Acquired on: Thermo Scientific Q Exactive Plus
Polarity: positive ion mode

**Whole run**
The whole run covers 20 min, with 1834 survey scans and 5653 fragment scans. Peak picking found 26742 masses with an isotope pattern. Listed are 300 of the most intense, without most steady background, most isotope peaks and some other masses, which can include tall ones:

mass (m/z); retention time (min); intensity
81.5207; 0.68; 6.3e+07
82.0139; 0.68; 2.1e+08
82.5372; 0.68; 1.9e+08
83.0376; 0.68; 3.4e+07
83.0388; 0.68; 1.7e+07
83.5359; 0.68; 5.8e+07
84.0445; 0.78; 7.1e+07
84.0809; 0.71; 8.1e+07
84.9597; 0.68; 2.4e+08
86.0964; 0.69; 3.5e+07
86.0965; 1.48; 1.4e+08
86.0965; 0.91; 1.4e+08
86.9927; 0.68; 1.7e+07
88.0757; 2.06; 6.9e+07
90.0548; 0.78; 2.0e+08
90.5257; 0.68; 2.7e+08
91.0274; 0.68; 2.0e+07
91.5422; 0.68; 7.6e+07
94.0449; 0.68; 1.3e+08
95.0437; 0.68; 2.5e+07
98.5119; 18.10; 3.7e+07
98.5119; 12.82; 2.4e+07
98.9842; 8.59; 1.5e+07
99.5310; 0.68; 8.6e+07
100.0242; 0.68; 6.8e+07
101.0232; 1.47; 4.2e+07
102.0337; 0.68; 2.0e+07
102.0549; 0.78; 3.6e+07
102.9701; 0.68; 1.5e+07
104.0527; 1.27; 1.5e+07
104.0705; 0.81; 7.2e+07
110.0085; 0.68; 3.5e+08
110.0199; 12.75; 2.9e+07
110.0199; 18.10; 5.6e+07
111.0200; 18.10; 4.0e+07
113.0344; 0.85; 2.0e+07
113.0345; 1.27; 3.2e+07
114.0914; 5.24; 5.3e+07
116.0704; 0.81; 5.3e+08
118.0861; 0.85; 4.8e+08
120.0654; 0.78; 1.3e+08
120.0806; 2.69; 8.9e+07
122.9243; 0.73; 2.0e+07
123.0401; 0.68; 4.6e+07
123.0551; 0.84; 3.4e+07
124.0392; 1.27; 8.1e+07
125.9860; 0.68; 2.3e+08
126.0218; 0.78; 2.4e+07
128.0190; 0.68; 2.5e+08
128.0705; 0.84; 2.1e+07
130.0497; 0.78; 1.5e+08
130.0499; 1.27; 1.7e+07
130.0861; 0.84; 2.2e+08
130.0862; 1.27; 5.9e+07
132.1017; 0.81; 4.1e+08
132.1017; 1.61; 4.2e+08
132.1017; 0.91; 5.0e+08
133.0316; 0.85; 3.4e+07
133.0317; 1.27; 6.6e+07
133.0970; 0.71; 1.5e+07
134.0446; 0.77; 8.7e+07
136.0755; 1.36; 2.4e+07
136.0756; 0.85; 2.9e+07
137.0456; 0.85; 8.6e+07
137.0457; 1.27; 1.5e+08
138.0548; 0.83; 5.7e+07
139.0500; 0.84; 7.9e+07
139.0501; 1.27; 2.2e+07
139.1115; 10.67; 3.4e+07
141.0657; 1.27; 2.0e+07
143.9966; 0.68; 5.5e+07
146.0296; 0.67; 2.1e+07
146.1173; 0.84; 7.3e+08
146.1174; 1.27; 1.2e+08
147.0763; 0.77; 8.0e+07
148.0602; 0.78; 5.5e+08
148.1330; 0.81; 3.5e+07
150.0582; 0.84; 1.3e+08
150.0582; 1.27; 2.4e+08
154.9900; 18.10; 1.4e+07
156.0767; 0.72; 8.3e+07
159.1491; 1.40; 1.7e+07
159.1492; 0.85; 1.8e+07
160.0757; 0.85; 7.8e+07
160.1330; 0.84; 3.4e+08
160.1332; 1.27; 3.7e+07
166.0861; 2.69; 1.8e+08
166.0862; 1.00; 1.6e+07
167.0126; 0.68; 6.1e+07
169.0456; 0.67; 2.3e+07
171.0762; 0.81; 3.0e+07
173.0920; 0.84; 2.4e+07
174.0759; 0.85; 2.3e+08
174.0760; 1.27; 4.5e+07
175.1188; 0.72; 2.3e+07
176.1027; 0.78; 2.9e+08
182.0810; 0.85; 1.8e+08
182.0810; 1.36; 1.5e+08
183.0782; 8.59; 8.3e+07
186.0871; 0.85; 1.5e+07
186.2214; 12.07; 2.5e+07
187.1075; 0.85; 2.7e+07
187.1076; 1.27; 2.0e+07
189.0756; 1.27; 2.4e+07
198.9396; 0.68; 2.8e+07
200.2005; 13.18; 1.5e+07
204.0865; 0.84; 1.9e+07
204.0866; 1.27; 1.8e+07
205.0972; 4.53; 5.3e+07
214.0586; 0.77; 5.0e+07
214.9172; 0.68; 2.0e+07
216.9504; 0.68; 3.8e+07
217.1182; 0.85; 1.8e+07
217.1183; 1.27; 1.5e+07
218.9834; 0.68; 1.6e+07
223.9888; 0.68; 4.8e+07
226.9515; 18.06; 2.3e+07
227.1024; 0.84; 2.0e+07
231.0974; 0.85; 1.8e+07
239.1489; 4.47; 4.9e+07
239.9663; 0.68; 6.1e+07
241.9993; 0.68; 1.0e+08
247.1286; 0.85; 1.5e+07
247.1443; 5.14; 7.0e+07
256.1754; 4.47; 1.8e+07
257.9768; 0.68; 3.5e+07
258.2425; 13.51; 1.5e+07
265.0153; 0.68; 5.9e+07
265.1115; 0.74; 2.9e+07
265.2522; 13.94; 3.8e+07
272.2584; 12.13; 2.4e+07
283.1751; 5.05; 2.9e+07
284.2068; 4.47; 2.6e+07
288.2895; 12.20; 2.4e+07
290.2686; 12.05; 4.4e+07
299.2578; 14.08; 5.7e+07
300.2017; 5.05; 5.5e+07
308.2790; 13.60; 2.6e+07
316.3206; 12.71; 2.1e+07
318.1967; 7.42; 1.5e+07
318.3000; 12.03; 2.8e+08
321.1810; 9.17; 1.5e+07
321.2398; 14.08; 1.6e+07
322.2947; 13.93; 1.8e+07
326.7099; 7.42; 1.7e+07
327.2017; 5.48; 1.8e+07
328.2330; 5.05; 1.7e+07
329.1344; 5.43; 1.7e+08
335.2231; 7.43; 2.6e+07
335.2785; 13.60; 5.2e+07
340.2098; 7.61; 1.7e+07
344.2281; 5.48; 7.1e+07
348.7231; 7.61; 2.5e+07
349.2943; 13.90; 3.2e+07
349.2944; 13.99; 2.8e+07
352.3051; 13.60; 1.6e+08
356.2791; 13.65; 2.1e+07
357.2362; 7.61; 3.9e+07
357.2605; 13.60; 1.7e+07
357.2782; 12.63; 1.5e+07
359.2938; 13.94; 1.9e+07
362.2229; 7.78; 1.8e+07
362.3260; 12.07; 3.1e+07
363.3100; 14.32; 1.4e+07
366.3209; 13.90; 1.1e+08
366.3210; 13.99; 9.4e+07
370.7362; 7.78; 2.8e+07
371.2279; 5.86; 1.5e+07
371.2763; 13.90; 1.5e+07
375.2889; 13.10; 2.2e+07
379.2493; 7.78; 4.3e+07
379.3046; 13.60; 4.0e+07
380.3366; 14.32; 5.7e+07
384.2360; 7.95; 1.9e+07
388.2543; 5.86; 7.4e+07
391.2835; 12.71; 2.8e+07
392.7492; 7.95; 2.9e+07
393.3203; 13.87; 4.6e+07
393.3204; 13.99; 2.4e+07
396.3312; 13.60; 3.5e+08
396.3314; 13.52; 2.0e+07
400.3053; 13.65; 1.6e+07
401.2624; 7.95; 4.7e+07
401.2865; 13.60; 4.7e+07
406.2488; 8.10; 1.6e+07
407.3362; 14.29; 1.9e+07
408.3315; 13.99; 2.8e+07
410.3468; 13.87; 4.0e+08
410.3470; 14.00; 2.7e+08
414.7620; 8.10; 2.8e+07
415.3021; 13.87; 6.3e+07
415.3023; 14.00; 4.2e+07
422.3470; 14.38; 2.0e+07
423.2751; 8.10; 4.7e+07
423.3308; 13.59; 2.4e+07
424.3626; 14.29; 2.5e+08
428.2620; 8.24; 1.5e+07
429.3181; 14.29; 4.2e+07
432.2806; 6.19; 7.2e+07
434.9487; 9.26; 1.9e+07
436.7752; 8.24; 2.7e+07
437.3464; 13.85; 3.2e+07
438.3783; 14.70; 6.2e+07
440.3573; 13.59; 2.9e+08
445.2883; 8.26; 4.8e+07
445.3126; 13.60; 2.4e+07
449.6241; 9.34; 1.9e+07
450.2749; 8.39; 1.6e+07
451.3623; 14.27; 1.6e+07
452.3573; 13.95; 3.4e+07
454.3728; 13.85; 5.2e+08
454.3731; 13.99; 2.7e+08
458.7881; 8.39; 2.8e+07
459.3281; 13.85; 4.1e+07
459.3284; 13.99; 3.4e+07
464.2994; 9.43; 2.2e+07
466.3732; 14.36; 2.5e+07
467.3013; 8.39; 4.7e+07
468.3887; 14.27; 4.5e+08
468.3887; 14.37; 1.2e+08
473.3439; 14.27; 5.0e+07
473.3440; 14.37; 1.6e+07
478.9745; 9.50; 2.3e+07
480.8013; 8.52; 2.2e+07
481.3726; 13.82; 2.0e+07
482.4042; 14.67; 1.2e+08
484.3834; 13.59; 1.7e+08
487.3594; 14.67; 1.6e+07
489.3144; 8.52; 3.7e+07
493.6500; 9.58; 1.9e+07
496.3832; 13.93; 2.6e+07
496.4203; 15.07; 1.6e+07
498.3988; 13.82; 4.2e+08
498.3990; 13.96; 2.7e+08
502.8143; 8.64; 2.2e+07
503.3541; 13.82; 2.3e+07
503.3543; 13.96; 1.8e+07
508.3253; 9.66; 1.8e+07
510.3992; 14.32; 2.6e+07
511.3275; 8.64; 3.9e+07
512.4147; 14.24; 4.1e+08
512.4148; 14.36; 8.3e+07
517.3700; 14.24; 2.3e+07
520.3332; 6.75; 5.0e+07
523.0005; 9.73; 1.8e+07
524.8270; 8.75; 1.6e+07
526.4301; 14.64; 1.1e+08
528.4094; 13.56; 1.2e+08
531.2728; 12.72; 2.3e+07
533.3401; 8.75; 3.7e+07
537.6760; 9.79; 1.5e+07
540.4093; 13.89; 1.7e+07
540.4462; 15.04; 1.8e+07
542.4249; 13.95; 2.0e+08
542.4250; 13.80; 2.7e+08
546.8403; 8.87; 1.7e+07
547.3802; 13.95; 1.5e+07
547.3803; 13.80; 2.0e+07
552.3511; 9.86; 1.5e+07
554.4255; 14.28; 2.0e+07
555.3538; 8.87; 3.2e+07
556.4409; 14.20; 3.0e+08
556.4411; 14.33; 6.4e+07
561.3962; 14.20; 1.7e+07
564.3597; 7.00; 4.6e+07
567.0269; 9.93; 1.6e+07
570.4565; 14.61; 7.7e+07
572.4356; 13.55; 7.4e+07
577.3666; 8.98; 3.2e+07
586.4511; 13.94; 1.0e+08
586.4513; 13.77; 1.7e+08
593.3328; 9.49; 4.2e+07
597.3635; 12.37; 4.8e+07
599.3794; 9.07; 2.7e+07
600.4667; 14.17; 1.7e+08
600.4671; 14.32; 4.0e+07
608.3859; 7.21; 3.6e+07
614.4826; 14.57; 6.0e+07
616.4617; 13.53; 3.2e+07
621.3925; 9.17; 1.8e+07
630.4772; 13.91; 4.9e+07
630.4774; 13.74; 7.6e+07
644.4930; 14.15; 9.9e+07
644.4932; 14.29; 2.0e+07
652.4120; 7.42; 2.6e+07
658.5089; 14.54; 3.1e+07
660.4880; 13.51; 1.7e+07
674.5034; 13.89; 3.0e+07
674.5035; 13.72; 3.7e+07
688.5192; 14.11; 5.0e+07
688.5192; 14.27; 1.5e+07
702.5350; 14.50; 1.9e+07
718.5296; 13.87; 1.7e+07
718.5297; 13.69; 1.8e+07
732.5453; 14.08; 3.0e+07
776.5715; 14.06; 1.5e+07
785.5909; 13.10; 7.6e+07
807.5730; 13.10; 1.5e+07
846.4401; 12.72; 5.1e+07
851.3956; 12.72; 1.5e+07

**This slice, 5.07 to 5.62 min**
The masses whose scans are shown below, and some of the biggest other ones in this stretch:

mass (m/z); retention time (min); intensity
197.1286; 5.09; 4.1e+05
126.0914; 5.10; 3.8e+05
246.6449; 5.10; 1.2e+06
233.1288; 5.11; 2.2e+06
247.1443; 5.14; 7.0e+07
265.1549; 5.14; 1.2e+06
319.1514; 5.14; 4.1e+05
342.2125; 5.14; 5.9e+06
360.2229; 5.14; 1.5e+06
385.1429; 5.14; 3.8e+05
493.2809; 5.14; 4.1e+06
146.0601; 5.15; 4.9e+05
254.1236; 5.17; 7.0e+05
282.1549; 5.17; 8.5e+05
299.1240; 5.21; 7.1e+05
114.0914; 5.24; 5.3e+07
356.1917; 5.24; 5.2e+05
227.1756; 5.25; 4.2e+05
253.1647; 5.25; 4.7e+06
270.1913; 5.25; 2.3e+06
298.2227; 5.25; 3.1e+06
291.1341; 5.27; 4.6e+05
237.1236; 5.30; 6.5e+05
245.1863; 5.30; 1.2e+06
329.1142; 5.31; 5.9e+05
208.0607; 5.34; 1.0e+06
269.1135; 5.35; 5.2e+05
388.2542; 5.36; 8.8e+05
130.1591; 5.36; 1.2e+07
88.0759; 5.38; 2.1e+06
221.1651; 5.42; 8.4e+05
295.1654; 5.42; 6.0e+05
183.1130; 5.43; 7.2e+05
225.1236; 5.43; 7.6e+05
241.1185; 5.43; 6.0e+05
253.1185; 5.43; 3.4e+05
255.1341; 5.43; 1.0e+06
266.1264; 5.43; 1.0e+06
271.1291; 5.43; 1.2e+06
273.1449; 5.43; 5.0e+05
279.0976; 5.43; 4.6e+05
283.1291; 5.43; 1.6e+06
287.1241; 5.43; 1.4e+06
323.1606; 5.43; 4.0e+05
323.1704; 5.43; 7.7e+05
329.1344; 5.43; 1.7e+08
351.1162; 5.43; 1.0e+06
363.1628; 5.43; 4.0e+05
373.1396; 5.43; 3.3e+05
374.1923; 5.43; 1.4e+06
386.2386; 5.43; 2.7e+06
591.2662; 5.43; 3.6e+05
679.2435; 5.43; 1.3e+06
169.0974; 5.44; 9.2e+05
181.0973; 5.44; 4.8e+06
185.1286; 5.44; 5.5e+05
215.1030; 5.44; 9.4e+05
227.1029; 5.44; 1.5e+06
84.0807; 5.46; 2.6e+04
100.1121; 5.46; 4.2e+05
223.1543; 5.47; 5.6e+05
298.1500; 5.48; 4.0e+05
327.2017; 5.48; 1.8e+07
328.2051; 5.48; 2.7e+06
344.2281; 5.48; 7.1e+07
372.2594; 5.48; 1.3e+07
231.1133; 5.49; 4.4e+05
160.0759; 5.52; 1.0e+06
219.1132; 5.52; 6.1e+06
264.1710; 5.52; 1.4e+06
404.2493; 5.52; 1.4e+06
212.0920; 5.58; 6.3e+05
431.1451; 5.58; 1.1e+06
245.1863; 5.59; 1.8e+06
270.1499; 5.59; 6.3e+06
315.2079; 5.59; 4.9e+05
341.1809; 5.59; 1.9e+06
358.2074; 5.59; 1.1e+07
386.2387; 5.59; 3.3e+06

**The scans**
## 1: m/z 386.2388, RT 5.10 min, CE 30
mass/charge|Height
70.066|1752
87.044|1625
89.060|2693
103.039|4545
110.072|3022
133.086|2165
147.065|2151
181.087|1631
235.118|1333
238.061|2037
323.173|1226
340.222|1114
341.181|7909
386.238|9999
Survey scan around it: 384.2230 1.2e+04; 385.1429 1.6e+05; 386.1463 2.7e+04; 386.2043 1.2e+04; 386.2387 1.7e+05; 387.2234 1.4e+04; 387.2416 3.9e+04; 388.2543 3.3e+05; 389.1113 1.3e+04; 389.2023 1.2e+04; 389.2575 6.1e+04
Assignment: Composition C16H36NO9+; not identified further. Confidence 0.96.
Peak formulas, by exact mass:
386.238 precursor
341.181 C14H29O9+ (loss of C2H7N)
181.087 C10H13O3+
147.065 C6H11O4+
103.039 C4H7O3+
89.060 C4H9O2+
87.044 C4H7O2+

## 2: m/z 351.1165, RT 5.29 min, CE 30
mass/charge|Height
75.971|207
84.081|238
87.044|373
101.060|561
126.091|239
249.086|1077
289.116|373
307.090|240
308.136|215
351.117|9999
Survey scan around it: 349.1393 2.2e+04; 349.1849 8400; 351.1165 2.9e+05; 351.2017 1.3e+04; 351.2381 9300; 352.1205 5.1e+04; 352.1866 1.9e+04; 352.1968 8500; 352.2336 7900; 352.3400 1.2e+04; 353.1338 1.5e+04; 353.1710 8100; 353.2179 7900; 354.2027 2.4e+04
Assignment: Likely formula C14H20N2O7 ([M+Na]+, ion C14H20N2NaO7+). This ion alone may not settle the call. Confidence 0.89.
Peak formulas, by exact mass:
351.117 precursor
307.090 C12H16N2NaO6+ (loss of C2H4O)
289.116 C13H18N2NaO4+ (loss of CH2O3)
249.086 C10H14N2NaO4+
126.091 C7H12NO+
101.060 C5H9O2+
87.044 C4H7O2+
84.081 C5H10N+

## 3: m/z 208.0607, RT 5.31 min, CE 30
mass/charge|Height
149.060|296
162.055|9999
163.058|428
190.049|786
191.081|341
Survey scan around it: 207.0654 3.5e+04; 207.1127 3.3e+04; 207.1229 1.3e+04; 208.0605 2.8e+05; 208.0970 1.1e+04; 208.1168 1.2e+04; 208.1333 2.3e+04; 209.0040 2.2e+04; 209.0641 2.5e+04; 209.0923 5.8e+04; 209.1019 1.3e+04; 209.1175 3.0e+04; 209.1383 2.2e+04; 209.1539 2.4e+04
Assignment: Likely formula C10H9NO4 ([M+H]+, ion C10H10NO4+). Confidence 0.90.
Peak formulas, by exact mass:
190.049 C10H8NO3+ (loss of H2O)
162.055 C9H8NO2+ (loss of CH2O2)

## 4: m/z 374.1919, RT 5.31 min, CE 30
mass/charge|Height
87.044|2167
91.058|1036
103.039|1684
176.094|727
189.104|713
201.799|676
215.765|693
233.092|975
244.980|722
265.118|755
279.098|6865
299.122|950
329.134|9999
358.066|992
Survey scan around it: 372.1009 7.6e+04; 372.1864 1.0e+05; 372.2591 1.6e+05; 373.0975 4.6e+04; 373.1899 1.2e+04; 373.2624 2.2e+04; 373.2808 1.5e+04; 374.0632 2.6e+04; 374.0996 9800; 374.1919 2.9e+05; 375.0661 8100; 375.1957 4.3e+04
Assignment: Neutral losses: C2H7N to 329.134. Low-mass fragments fit 103.039 C4H7O3+, 87.044 C4H7O2+. Formula: undetermined. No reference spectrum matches.

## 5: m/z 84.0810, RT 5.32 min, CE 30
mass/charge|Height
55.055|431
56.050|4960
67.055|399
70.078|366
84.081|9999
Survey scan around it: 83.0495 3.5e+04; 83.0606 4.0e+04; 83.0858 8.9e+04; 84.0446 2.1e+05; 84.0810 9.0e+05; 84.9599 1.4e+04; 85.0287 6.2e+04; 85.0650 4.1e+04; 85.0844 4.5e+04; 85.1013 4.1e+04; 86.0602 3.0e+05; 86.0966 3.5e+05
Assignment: Comes out with scan 2, whose fragments include this mass, so it may be a piece broken off in the ion source. Without that clue: Composition C5H10N+; not identified further. Confidence 1.00.
Peak formulas, by exact mass:
84.081 precursor
67.055 C5H7+ (loss of NH3)
56.050 C3H6N+ (loss of C2H4)
55.055 C4H7+ (loss of CH3N)
Structure candidates, most likely first:
Prolinol, OCC1CCCN1 as [M+H-H2O]+ (11%)
piperidin-3-ol, OC1CCCNC1 as [M+H-H2O]+ (10%)
Tetrahydropyridine, C1=CNCCC1 as [M+H]+ (5%)
none of these (74%)

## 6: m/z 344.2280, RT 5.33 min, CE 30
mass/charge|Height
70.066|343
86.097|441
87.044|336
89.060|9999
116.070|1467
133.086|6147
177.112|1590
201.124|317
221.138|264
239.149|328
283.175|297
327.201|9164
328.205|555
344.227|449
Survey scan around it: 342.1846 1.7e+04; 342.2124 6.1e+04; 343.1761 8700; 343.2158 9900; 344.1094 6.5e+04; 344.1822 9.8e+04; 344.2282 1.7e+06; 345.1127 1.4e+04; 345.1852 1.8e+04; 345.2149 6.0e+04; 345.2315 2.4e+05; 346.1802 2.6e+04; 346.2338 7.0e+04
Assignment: [M+NH4]+ of C14H30O8: heptaethylene glycol, OCCOCCOCCOCCOCCOCCOCCO. Confidence 0.95.
Peak formulas, by exact mass:
344.227 precursor
327.201 C14H31O8+ (loss of NH3)
177.112 C8H17O4+ (piece *CCOCCOCCOCCO)
89.060 C4H9O2+ (piece *CCOCCO)
Structure candidates for C14H30O8 [M+NH4]+, most likely first:
heptaethylene glycol, OCCOCCOCCOCCOCCOCCOCCO (95%)
none of these (5%)

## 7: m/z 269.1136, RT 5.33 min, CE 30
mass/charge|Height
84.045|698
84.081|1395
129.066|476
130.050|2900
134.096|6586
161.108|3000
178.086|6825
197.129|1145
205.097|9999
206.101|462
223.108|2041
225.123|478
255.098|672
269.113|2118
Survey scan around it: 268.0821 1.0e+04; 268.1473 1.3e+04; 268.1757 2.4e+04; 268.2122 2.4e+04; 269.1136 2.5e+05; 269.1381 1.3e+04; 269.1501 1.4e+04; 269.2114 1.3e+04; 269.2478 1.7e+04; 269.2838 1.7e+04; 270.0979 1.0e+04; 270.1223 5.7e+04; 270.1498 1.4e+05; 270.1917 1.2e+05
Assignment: Likely formula C12H16N2O5 ([M+H]+, ion C12H17N2O5+). Confidence 0.97.
Peak formulas, by exact mass:
269.113 precursor
255.098 C11H15N2O5+ (loss of CH2)
225.123 C11H17N2O3+ (loss of CO2)
223.108 C11H15N2O3+ (loss of CH2O2)
205.097 C11H13N2O2+ (loss of CH2O2 + H2O)
197.129 C10H17N2O2+ (loss of C2O3)
178.086 C10H12NO2+ (loss of C2H5NO3)
161.108 C10H13N2+
134.096 C9H12N+
130.050 C5H8NO3+
129.066 C5H9N2O2+
84.081 C5H10N+
84.045 C4H6NO+
Structure candidates for C12H16N2O5 [M+H]+, most likely first:
NC(CCCCn1c(C=O)ccc1C(=O)O)C(=O)O (in silico) (18%)
none of these (82%)

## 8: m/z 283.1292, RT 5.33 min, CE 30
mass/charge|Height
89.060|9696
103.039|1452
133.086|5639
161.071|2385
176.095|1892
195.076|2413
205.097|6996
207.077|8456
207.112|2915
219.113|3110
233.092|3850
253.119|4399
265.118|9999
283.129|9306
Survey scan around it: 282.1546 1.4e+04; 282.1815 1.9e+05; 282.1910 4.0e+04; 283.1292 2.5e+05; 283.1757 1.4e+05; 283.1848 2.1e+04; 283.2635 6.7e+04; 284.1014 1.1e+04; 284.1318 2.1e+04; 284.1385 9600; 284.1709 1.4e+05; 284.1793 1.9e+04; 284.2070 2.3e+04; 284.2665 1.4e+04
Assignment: Best ion formula, uncertain: C13H19N2O5+. Confidence 0.82.
Peak formulas, by exact mass:
283.129 precursor
265.118 C13H17N2O4+ (loss of H2O)
253.119 C12H17N2O4+ (loss of CH2O)
233.092 C12H13N2O3+
219.113 C12H15N2O2+ (loss of CH2O2 + H2O)
207.112 C11H15N2O2+ (loss of C2H4O3)
207.077 C10H11N2O3+ (loss of C3H8O2)
205.097 C11H13N2O2+ (loss of C2H6O3)
195.076 C9H11N2O3+ (loss of C4H8O2)
176.095 C10H12N2O+•
161.071 C9H9N2O+
103.039 C4H7O3+
89.060 C4H9O2+

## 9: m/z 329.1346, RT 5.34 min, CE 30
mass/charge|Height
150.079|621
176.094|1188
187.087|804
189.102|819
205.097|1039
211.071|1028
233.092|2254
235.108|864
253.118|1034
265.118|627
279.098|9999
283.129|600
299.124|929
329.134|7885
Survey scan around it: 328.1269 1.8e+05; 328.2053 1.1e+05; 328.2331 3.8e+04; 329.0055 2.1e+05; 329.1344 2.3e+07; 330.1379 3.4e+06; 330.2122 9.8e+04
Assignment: Comes out with scan 2, and together they fit one molecule, C14H20N2O7, as [M+Na]+ there and [M+H]+ here. The ion is then C14H21N2O7+.
Peak formulas, by exact mass:
329.134 precursor
299.124 C13H19N2O6+ (loss of CH2O)
283.129 C13H19N2O5+ (loss of CH2O2)
279.098 C13H15N2O5+
265.118 C13H17N2O4+ (loss of CH2O2 + H2O)
253.118 C12H17N2O4+ (loss of C2H4O3)
235.108 C12H15N2O3+ (loss of C2H6O4)
233.092 C12H13N2O3+
211.071 C9H11N2O4+
205.097 C11H13N2O2+
189.102 C11H13N2O+
187.087 C11H11N2O+
176.094 C10H12N2O+•

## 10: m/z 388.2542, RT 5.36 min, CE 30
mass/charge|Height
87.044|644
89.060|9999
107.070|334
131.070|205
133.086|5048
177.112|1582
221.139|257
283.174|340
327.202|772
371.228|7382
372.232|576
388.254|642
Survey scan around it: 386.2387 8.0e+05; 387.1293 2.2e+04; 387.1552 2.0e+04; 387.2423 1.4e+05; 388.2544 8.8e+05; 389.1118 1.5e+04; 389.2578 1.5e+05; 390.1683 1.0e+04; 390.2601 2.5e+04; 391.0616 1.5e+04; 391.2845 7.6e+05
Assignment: [M+NH4]+ of C16H34O9: Octaethylene glycol, OCCOCCOCCOCCOCCOCCOCCOCCO. Confidence 0.92.
Peak formulas, by exact mass:
388.254 precursor
371.228 C16H35O9+ (loss of NH3)
327.202 C14H31O8+ (piece *OCCOCCOCCOCCOCCOCCOCCO)
177.112 C8H17O4+ (piece *CCOCCOCCOCCO)
89.060 C4H9O2+ (piece *CCOCCO)
87.044 C4H7O2+
Structure candidates for C16H34O9 [M+NH4]+, most likely first:
Octaethylene glycol, OCCOCCOCCOCCOCCOCCOCCOCCO (92%)
none of these (8%)

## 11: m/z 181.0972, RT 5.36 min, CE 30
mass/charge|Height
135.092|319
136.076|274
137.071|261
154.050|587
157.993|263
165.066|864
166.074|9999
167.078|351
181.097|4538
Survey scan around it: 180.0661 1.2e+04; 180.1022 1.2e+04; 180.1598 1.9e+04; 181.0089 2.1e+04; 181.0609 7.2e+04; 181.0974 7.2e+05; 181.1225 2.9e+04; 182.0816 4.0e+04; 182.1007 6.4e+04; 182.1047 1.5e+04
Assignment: Composition C9H13N2O2+; not identified further. Confidence 0.99.
Peak formulas, by exact mass:
181.097 precursor
166.074 C8H10N2O2+•
165.066 C8H9N2O2+ (loss of CH4)

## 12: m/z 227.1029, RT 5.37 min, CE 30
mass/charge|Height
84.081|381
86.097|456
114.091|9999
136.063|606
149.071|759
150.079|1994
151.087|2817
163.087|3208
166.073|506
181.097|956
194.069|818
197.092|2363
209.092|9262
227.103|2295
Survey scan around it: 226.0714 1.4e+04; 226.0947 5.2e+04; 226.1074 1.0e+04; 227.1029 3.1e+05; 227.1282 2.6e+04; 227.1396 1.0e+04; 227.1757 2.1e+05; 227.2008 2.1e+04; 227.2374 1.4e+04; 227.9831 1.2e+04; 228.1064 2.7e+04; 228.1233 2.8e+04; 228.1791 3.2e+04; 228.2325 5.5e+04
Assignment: Likely formula C10H14N2O4 ([M+H]+, ion C10H15N2O4+). Confidence 0.95. Likely class: Carboxylic acids and derivatives.
Peak formulas, by exact mass:
227.103 precursor
209.092 C10H13N2O3+ (loss of H2O)
197.092 C9H13N2O3+ (loss of CH2O)
181.097 C9H13N2O2+ (loss of CH2O2)
163.087 C9H11N2O+ (loss of CH2O2 + H2O)
151.087 C8H11N2O+ (loss of C2H4O3)
150.079 C8H10N2O+•
149.071 C8H9N2O+ (loss of C2H6O3)
114.091 C6H12NO+
86.097 C5H12N+

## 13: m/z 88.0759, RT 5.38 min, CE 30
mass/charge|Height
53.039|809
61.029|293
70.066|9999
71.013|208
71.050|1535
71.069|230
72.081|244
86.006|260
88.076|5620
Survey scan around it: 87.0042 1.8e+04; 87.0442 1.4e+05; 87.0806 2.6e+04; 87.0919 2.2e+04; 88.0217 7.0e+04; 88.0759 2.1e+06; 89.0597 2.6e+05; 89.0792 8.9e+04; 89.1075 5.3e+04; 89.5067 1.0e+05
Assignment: Likely formula C4H9NO ([M+H]+, ion C4H10NO+). Confidence 0.95.
Peak formulas, by exact mass:
88.076 precursor
71.050 C4H7O+ (loss of NH3)
70.066 C4H8N+ (loss of H2O)
53.039 C4H5+ (loss of H2O + NH3)
Structure candidates for C4H9NO [M+H]+, most likely first:
3-iminobutan-2-ol, CC(=N)C(C)O (13%)
4-iminobutan-2-ol, CC(O)CC=N (8%)
4-iminobutan-1-ol, N=CCCCO (5%)
none of these (74%)

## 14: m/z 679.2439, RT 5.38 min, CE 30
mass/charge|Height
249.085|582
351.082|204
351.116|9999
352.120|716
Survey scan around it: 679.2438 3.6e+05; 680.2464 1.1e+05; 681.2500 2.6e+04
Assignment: Elutes with scan 2, and the two masses fit one molecule, C14H20N2O7, as [M+Na]+ there and [2M+Na]+ here. The ion is then C28H40N4NaO14+.
Peak formulas, by exact mass:
249.085 C10H14N2NaO4+

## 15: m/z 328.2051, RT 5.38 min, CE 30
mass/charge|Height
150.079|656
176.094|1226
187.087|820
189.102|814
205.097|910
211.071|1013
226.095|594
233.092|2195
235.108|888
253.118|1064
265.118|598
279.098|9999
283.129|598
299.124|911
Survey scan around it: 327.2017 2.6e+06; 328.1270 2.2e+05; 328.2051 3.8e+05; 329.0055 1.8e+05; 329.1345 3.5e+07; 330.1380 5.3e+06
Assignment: Best ion formula, uncertain: C14H31O8+. What was isolated is the M+1 isotope of that ion. The spectrum may be mixed.

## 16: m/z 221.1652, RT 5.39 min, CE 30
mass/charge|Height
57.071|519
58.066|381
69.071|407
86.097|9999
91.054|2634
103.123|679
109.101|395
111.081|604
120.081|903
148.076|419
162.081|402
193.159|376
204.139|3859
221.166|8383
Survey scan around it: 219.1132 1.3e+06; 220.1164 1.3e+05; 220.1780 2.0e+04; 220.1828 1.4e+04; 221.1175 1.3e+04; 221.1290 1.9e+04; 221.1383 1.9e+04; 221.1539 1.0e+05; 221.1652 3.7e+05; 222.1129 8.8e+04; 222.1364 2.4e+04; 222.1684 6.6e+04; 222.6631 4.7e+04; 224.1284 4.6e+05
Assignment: Likely formula C13H20N2O ([M+H]+, ion C13H21N2O+). Confidence 0.96.
Peak formulas, by exact mass:
221.166 precursor
204.139 C13H18NO+ (loss of NH3)
148.076 C9H10NO+ (loss of C4H11N)
120.081 C8H10N+
111.081 C7H11O+
103.123 C5H15N2+
91.054 C7H7+
86.097 C5H12N+
69.071 C5H9+
57.071 C4H9+
Structure candidates for C13H20N2O [M+H]+, most likely first:
N-(5-aminopentyl)-2-phenylacetamide, NCCCCCNC(=O)Cc1ccccc1 (in silico) (23%)
none of these (77%)

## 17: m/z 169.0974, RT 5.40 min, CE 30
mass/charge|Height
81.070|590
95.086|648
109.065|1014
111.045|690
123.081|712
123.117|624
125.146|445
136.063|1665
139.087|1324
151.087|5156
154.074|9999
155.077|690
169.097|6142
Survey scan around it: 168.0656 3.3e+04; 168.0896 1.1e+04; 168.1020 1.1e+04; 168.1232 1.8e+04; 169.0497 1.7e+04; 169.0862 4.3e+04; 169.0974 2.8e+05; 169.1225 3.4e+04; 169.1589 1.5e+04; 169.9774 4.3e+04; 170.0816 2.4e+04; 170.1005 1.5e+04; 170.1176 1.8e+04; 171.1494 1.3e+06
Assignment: Likely formula C8H12N2O2 ([M+H]+, ion C8H13N2O2+). Confidence 0.86.
Peak formulas, by exact mass:
169.097 precursor
154.074 C7H10N2O2+•
151.087 C8H11N2O+ (loss of H2O)
139.087 C7H11N2O+ (loss of CH2O)
136.063 C7H8N2O+•
111.045 C6H7O2+ (loss of C2H6N2)
109.065 C7H9O+ (loss of CH4N2O)
95.086 C7H11+ (loss of CH2N2O2)
81.070 C6H9+ (loss of C2H4N2O2)

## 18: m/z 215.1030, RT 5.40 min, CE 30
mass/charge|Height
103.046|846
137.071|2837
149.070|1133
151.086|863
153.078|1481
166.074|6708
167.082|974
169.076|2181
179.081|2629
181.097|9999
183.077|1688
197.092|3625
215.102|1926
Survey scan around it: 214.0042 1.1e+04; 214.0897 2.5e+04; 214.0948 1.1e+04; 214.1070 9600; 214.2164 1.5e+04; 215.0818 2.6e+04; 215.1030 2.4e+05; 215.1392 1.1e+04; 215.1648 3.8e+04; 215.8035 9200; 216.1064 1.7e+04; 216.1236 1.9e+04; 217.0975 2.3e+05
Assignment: Best ion formula, uncertain: C9H15N2O4+. Confidence 0.73.
Peak formulas, by exact mass:
215.102 precursor
197.092 C9H13N2O3+ (loss of H2O)
183.077 C8H11N2O3+ (loss of CH4O)
179.081 C9H11N2O2+ (loss of 2 H2O)
167.082 C8H11N2O2+ (loss of CH4O2)
166.074 C8H10N2O2+•
153.078 C8H11NO2+•
151.086 C8H11N2O+ (loss of CH2O2 + H2O)
149.070 C8H9N2O+
137.071 C7H9N2O+ (loss of C2H6O3)

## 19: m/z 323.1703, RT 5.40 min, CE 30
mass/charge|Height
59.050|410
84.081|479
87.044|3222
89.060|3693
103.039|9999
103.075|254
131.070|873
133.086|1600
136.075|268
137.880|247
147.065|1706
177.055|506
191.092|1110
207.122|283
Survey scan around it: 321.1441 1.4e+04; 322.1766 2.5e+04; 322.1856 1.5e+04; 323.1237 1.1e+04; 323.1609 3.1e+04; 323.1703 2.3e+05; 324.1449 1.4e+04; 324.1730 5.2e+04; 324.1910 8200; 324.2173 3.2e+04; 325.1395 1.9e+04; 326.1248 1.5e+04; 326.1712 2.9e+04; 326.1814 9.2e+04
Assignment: Composition C14H27O8+; not identified further. Confidence 1.00.
Peak formulas, by exact mass:
191.092 C8H15O5+
177.055 C10H9O3+
147.065 C6H11O4+
131.070 C6H11O3+
103.039 C4H7O3+
89.060 C4H9O2+
87.044 C4H7O2+
59.050 C3H7O+
Structure candidates for C14H26O8 [M+H]+, most likely first:
1,4,7,10,13,16,19-heptaoxacyclohenicosan-2-one, O=C1COCCOCCOCCOCCOCCOCCO1 (43%)
none of these (57%)

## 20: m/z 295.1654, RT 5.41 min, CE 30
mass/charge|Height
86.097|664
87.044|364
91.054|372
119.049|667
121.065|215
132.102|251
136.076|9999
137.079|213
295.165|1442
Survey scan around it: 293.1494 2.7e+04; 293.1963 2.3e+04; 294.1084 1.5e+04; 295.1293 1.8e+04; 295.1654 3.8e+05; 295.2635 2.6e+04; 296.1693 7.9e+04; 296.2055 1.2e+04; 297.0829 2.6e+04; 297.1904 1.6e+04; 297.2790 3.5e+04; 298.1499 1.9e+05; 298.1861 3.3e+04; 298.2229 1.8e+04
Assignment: H-Tyr-Leu-OH, CC(C)CC(NC(=O)C(N)Cc1ccc(O)cc1)C(=O)O or a close isomer (C15H22N2O4, [M+H]+). Confidence 0.94.
Peak formulas, by exact mass:
295.165 precursor
136.076 C8H10NO+
119.049 C8H7O+
86.097 C5H12N+
Structure candidates for C15H22N2O4 [M+H]+, most likely first:
H-Tyr-Leu-OH, CC(C)CC(NC(=O)C(N)Cc1ccc(O)cc1)C(=O)O (40%)
H-Tyr-Ile-OH, CCC(C)C(NC(=O)C(N)Cc1ccc(O)cc1)C(=O)O (9%)
none of these (51%)

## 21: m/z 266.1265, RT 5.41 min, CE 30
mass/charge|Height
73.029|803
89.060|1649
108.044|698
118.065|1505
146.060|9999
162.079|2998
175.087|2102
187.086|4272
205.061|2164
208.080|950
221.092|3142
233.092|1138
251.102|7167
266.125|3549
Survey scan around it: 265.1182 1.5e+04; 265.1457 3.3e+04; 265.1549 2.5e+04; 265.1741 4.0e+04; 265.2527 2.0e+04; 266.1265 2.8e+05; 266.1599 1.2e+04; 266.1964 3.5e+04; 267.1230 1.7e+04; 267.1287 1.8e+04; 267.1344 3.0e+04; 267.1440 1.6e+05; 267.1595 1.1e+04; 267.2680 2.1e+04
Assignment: Low-mass fragments fit 118.065 C8H8N+, 108.044 C6H6NO+, 89.060 C4H9O2+, 73.029 C3H5O2+. Possible markers: 89.060 (polyethylene glycol unit). Formula: undetermined. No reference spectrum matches.

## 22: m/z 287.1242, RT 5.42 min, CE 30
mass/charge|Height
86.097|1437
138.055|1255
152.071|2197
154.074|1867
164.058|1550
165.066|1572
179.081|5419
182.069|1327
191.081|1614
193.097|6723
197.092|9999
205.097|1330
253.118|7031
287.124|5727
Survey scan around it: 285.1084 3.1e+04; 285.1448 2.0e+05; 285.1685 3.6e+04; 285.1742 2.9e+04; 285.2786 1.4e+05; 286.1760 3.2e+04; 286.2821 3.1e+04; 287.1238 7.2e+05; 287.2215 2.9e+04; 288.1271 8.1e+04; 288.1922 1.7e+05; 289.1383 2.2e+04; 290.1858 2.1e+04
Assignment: Best ion formula, uncertain: C12H19N2O6+. This ion alone may not settle the call. Confidence 0.59.
Peak formulas, by exact mass:
287.124 precursor
205.097 C11H13N2O2+
197.092 C9H13N2O3+ (loss of C3H6O3)
193.097 C10H13N2O2+ (loss of C2H6O4)
191.081 C10H11N2O2+
182.069 C8H10N2O3+•
179.081 C9H11N2O2+
165.066 C8H9N2O2+
164.058 C8H8N2O2+•
154.074 C7H10N2O2+•
152.071 C8H10NO2+
138.055 C7H8NO2+
86.097 C5H12N+

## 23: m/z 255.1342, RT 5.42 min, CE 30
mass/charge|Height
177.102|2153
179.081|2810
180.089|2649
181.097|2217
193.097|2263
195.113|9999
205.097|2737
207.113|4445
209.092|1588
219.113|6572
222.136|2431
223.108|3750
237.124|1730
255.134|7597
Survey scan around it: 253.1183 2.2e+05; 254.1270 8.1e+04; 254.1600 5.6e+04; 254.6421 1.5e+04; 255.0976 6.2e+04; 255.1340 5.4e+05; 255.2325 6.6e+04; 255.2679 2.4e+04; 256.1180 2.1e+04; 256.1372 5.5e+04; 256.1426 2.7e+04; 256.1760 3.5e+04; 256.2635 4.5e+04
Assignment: Best ion formula, uncertain: C12H19N2O4+. Confidence 0.83.
Peak formulas, by exact mass:
255.134 precursor
237.124 C12H17N2O3+ (loss of H2O)
223.108 C11H15N2O3+ (loss of CH4O)
219.113 C12H15N2O2+ (loss of 2 H2O)
209.092 C10H13N2O3+ (loss of C2H6O)
207.113 C11H15N2O2+ (loss of CH4O2)
205.097 C11H13N2O2+
195.113 C10H15N2O2+ (loss of C2H4O2)
193.097 C10H13N2O2+ (loss of C2H6O2)
181.097 C9H13N2O2+ (loss of C3H6O2)
180.089 C9H12N2O2+•
179.081 C9H11N2O2+ (loss of C3H8O2)
177.102 C10H13N2O+ (loss of C2H6O3)
Structure candidates for C12H18N2O4 [M+H]+, most likely first:
N-[3-(2,3-dihydroxypropylamino)-4-methoxyphenyl]acetamide, COc1ccc(NC(C)=O)cc1NCC(O)CO (14%)
none of these (86%)

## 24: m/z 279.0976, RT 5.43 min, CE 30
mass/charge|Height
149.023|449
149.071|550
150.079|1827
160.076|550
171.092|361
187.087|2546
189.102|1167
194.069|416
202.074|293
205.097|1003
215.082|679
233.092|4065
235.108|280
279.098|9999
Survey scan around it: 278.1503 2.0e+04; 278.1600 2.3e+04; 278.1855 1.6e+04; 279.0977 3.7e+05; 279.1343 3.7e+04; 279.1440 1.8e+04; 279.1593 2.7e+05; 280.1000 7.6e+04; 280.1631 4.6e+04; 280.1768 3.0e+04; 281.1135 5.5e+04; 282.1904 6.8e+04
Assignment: Composition C13H15N2O5+; not identified further. Confidence 0.99.
Peak formulas, by exact mass:
279.098 precursor
235.108 C12H15N2O3+ (loss of CO2)
233.092 C12H13N2O3+ (loss of CH2O2)
215.082 C12H11N2O2+ (loss of CH2O2 + H2O)
205.097 C11H13N2O2+ (loss of C2H2O3)
194.069 C9H10N2O3+•
189.102 C11H13N2O+ (loss of C2H2O4)
187.087 C11H11N2O+ (loss of C2H4O4)
171.092 C11H11N2+
160.076 C10H10NO+
150.079 C8H10N2O+•
149.071 C8H9N2O+
149.023 C8H5O3+

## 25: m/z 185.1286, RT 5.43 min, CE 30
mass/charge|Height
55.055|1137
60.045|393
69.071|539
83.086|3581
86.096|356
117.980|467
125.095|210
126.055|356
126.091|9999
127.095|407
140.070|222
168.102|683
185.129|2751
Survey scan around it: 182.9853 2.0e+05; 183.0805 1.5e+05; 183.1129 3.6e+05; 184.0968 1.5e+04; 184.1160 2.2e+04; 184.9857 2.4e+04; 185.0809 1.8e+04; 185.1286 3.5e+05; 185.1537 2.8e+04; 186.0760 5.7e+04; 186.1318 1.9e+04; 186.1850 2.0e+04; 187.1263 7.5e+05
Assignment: Likely formula C9H16N2O2 ([M+H]+, ion C9H17N2O2+). Confidence 0.76.
Peak formulas, by exact mass:
185.129 precursor
168.102 C9H14NO2+ (loss of NH3)
126.091 C7H12NO+ (loss of C2H5NO)
83.086 C6H11+
69.071 C5H9+
55.055 C4H7+

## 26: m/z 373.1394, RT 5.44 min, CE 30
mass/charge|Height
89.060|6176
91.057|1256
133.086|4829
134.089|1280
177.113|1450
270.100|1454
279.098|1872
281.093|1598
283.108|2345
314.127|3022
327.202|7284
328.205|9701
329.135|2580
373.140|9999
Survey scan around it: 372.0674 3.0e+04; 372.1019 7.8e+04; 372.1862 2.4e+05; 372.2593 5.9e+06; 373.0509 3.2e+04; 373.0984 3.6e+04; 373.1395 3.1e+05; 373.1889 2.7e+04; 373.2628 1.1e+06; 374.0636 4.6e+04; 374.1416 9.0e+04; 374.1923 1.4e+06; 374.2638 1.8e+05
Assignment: Low-mass fragments fit 89.060 C4H9O2+. Possible markers: 89.060 (polyethylene glycol unit). Formula: undetermined. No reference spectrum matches. The spectrum may be mixed.

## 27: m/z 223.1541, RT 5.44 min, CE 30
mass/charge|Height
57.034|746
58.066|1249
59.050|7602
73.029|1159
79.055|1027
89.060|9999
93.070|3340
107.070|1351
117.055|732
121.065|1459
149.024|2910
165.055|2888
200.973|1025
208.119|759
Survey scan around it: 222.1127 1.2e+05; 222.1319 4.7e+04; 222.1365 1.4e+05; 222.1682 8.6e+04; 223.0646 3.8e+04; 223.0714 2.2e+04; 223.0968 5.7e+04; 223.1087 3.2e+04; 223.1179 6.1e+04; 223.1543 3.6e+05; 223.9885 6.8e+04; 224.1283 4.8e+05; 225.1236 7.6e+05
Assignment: Likely formula C10H22O5 ([M+H]+, ion C10H23O5+). Confidence 0.95. Likely class: Organooxygen compounds.
Peak formulas, by exact mass:
121.065 C8H9O+
117.055 C5H9O3+
107.070 C4H11O3+
93.070 C7H9+
89.060 C4H9O2+
79.055 C6H7+
73.029 C3H5O2+
59.050 C3H7O+
57.034 C3H5O+
Structure candidates for C10H22O5 [M+H]+, most likely first:
CC(O)COC(C)COCCOCCO (in silico) (13%)
2-[2-[2-(2-hydroxyethoxy)ethoxy]propoxy]propan-1-ol, CC(CO)OCC(C)OCCOCCO (4%)
Tetraglyme, COCCOCCOCCOCCOC (4%)
none of these (79%)

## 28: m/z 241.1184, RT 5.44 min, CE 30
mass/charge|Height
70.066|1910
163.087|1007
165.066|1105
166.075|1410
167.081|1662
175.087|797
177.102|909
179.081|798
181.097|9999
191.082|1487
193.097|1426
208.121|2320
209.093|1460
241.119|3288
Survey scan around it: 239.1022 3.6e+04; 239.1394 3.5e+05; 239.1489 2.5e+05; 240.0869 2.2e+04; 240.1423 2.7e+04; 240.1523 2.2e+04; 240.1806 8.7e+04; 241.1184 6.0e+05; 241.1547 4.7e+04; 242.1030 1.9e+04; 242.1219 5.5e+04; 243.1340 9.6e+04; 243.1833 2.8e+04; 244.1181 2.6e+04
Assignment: Best ion formula, uncertain: C11H17N2O4+. Confidence 0.81.
Peak formulas, by exact mass:
241.119 precursor
209.093 C10H13N2O3+ (loss of CH4O)
193.097 C10H13N2O2+ (loss of CH4O2)
191.082 C10H11N2O2+
181.097 C9H13N2O2+ (loss of C2H4O2)
179.081 C9H11N2O2+ (loss of C2H6O2)
177.102 C10H13N2O+ (loss of CH2O2 + H2O)
175.087 C10H11N2O+
167.081 C8H11N2O2+ (loss of C3H6O2)
166.075 C8H10N2O2+•
165.066 C8H9N2O2+ (loss of C3H8O2)
163.087 C9H11N2O+ (loss of C2H6O3)
70.066 C4H8N+

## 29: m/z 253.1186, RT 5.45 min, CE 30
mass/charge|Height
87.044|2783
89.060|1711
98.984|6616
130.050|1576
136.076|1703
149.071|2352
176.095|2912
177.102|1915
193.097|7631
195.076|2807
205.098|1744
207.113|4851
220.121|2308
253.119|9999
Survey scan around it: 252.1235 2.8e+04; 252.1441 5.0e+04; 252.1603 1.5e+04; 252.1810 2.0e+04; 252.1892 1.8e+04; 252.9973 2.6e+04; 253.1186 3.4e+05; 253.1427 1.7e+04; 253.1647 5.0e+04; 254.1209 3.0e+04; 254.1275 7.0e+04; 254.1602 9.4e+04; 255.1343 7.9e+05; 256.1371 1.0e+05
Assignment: Best ion formula, uncertain: C12H17N2O4+. Confidence 0.55.
Peak formulas, by exact mass:
253.119 precursor
207.113 C11H15N2O2+ (loss of CH2O2)
205.098 C11H13N2O2+ (loss of CH4O2)
195.076 C9H11N2O3+ (loss of C3H6O)
193.097 C10H13N2O2+ (loss of C2H4O2)
177.102 C10H13N2O+ (loss of C2H4O3)
176.095 C10H12N2O+•
149.071 C8H9N2O+
136.076 C8H10NO+
130.050 C5H8NO3+
89.060 C4H9O2+
87.044 C4H7O2+
Structure candidates for C12H16N2O4 [M+H]+, most likely first:
CC(=O)C1(C)N(O)C(C)(C)C(c2ccco2)=[N+]1[O-] (20%)
none of these (80%)

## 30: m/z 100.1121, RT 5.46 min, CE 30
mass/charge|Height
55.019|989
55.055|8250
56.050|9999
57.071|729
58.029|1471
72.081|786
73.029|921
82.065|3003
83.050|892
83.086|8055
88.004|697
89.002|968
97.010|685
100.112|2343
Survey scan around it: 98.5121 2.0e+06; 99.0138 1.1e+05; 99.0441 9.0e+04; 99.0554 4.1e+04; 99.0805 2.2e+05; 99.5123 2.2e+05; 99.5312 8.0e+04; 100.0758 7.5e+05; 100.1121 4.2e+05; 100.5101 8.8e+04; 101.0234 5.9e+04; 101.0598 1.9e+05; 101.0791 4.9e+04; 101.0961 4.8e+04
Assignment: Likely formula C6H13N ([M+H]+, ion C6H14N+). This scan alone may not settle the call. Confidence 0.93. The spectrum may be mixed.
Peak formulas, by exact mass:
100.112 precursor
83.086 C6H11+ (loss of NH3)
72.081 C4H10N+ (loss of C2H4)
57.071 C4H9+ (loss of C2H5N)
56.050 C3H6N+ (loss of C3H8)
55.055 C4H7+ (loss of C2H7N)
Structure candidates for C6H13N [M+H]+, most likely first:
Cyclohexylamine, NC1CCCCC1 (19%)
4-Methylpiperidine, CC1CCNCC1 (8%)
Hexamethyleneimine, C1CCCNCC1 (3%)
none of these (70%)

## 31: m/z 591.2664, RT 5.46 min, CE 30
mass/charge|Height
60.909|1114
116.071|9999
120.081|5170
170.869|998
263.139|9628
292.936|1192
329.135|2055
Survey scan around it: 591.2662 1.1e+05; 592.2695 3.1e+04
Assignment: Low-mass fragments fit 120.081 C8H10N+, 116.071 C5H10NO2+. Possible markers: 120.081 (phenylalanine immonium). Tentative formulas, best first: C28H39N4O10+, score 0.13. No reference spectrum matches.

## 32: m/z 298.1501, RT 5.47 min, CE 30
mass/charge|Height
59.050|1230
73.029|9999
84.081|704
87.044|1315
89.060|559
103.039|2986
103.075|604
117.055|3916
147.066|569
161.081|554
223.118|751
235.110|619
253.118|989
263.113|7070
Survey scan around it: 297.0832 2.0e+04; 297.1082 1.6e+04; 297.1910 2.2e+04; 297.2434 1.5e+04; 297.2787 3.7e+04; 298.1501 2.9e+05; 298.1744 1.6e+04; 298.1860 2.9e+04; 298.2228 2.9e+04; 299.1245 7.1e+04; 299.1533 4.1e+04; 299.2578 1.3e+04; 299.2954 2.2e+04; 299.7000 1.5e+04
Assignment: Likely formula C11H20O8 ([M+NH4]+, ion C11H24NO8+). Confidence 0.96.
Peak formulas, by exact mass:
263.113 C11H19O7+ (loss of H2O + NH3)
223.118 C9H19O6+ (loss of C2H5NO2)
161.081 C7H13O4+
147.066 C6H11O4+
117.055 C5H9O3+
103.075 C5H11O2+
103.039 C4H7O3+
89.060 C4H9O2+
87.044 C4H7O2+
73.029 C3H5O2+
59.050 C3H7O+
Structure candidates for C11H20O8 [M+NH4]+, most likely first:
O=COCCOCCOCCOCCOCC(=O)O (in silico) (19%)
none of these (81%)

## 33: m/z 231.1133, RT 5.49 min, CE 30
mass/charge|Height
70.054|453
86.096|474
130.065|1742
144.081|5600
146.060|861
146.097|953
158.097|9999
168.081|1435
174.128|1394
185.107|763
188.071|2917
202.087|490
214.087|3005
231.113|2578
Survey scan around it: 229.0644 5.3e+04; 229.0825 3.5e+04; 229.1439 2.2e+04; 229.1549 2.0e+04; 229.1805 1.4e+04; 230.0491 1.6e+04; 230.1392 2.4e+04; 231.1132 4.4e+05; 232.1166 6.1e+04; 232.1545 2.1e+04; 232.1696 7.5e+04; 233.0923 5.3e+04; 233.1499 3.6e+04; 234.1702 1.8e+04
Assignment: Neutral formula C13H14N2O2 ([M+H]+); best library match Tetrahydroharman-3-carboxylic acid, SMILES c12[nH]c3ccccc3c1CC(C(=O)O)NC2C.
Peak formulas, by exact mass:
231.113 precursor
214.087 C13H12NO2+ (loss of NH3)
188.071 C11H10NO2+ (loss of C2H5N)
185.107 C12H13N2+ (loss of CH2O2)
168.081 C12H10N+ (loss of CH5NO2)
158.097 C11H12N+ (loss of C2H3NO2)
146.060 C9H8NO+ (loss of C4H7NO)
144.081 C10H10N+ (loss of C3H5NO2)
130.065 C9H8N+ indolylmethyl (quinolinium)

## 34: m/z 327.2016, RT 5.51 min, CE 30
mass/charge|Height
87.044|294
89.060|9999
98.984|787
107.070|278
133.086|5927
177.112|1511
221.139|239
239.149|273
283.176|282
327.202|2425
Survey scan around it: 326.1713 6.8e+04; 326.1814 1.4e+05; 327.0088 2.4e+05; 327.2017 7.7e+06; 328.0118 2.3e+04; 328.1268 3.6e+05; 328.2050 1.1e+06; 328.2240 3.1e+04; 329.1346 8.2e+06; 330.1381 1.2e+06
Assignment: Appears at about the same time as scan 6, and the two masses fit one molecule, C14H30O8, as [M+NH4]+ there and [M+H]+ here. The ion is then C14H31O8+.
Peak formulas, by exact mass:
327.202 precursor
177.112 C8H17O4+
89.060 C4H9O2+

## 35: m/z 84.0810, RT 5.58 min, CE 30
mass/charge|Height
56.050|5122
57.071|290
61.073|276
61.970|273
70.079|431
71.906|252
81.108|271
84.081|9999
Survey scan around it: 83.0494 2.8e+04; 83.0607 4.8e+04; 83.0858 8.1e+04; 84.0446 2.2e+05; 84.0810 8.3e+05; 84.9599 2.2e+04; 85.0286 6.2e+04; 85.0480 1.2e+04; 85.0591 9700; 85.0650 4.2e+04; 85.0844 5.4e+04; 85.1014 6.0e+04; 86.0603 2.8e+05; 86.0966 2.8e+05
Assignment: This mass peaks at the same time as that of scan 2, whose fragments include this mass, so it may be a piece formed before the scan. From this scan alone: Best ion formula, uncertain: C5H10N+. Confidence 0.82.
Peak formulas, by exact mass:
84.081 precursor
57.071 C4H9+ (loss of HCN)
56.050 C3H6N+ (loss of C2H4)
Structure candidates for C5H9N [M+H]+, most likely first:
Pentanenitrile, CCCCC#N (27%)
2-Methylbutyronitrile, CCC(C)C#N (9%)
none of these (64%)

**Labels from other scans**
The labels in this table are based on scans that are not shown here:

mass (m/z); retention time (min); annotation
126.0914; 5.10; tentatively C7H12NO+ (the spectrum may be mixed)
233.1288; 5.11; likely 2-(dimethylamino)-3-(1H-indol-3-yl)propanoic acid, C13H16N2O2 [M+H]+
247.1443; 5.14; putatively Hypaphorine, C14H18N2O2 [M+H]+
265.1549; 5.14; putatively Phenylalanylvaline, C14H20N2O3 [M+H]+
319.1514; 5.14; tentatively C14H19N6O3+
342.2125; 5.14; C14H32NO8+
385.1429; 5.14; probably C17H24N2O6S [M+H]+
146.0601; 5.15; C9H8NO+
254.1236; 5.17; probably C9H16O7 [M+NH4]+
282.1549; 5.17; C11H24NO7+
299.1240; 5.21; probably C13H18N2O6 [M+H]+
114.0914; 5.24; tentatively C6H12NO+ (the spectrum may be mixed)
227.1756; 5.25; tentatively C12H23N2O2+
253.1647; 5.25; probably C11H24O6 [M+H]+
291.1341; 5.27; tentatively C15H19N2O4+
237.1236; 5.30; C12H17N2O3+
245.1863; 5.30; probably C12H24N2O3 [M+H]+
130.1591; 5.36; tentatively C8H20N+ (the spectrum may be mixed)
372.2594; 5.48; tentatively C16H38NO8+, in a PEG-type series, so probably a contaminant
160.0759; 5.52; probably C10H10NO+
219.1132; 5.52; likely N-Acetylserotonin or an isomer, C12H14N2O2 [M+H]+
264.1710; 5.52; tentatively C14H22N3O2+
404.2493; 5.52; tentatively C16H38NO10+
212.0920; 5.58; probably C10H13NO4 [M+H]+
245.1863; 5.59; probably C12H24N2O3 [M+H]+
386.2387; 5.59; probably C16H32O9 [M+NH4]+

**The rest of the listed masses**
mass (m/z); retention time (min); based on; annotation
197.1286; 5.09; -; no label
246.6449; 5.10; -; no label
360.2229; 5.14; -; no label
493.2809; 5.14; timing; probably [2M+H]+ of the molecule that gives 247.1443 (putatively Hypaphorine)
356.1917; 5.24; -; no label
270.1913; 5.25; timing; probably [M+NH4]+ of the molecule that gives 253.1647 (C11H24O6)
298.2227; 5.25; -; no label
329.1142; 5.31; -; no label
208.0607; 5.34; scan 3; probably C10H9NO4 [M+H]+
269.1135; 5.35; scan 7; probably C12H16N2O5 [M+H]+
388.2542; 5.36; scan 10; Octaethylene glycol, C16H34O9 [M+NH4]+, usually a lab contaminant
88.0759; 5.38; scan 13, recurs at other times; probably C4H9NO [M+H]+ (perhaps background, or a peak's tail)
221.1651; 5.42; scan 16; probably C13H20N2O [M+H]+
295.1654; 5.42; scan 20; H-Tyr-Leu-OH or an isomer, C15H22N2O4 [M+H]+
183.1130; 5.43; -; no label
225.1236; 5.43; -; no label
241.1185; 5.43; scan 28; tentatively C11H17N2O4+
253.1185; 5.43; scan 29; tentatively C12H17N2O4+
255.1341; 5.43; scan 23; tentatively C12H19N2O4+
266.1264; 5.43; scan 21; no label
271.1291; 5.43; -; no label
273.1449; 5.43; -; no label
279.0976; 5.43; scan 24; C13H15N2O5+
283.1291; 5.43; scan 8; tentatively C13H19N2O5+
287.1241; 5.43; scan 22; tentatively C12H19N2O6+
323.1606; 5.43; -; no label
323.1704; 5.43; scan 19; C14H27O8+
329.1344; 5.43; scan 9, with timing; probably [M+H]+ of the molecule that gives 351.1162 (C14H20N2O7)
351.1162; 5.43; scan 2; probably C14H20N2O7 [M+Na]+
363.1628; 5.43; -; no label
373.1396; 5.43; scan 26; no label
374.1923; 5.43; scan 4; no label
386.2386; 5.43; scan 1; C16H36NO9+
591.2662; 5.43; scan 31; no label
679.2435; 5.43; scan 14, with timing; probably [2M+Na]+ of the molecule that gives 351.1162 (C14H20N2O7)
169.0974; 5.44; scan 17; probably C8H12N2O2 [M+H]+
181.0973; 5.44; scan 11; C9H13N2O2+
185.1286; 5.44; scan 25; probably C9H16N2O2 [M+H]+
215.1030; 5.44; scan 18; tentatively C9H15N2O4+
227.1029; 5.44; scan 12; probably C10H14N2O4 [M+H]+
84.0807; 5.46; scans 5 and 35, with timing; C5H10N+, probably an in-source fragment of the molecule that gives 351.1162 (C14H20N2O7)
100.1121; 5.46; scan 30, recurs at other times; probably C6H13N [M+H]+ (the spectrum may be mixed) (perhaps background, or a peak's tail)
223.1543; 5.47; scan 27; probably C10H22O5 [M+H]+
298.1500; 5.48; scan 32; probably C11H20O8 [M+NH4]+
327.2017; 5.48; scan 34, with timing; probably [M+H]+ of the molecule that gives 344.2281 (heptaethylene glycol), usually a lab contaminant
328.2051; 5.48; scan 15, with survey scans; probably an isotope peak of 327.2017
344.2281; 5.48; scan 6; heptaethylene glycol, C14H30O8 [M+NH4]+, usually a lab contaminant
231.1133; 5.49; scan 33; putatively Tetrahydroharman-3-carboxylic acid, C13H14N2O2 [M+H]+
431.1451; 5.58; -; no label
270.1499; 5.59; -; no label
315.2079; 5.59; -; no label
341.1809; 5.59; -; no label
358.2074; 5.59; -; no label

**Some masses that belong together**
- At 5.14 min, 2 masses probably come from one molecule, putatively Hypaphorine (C14H18N2O2): 247.1443 [M+H]+ and 493.2809 [2M+H]+.
- At 5.25 min, 2 masses probably come from one molecule, C11H24O6: 253.1647 [M+H]+ and 270.1913 [M+NH4]+.
- At 5.43 min, 4 masses probably come from one molecule, C14H20N2O7: 351.1162 [M+Na]+, 329.1344 [M+H]+, 679.2435 [2M+Na]+ and 84.0807 fragment.
- At 5.48 min, 2 masses probably come from one molecule, heptaethylene glycol (C14H30O8), usually a lab contaminant: 344.2281 [M+NH4]+ and 327.2017 [M+H]+.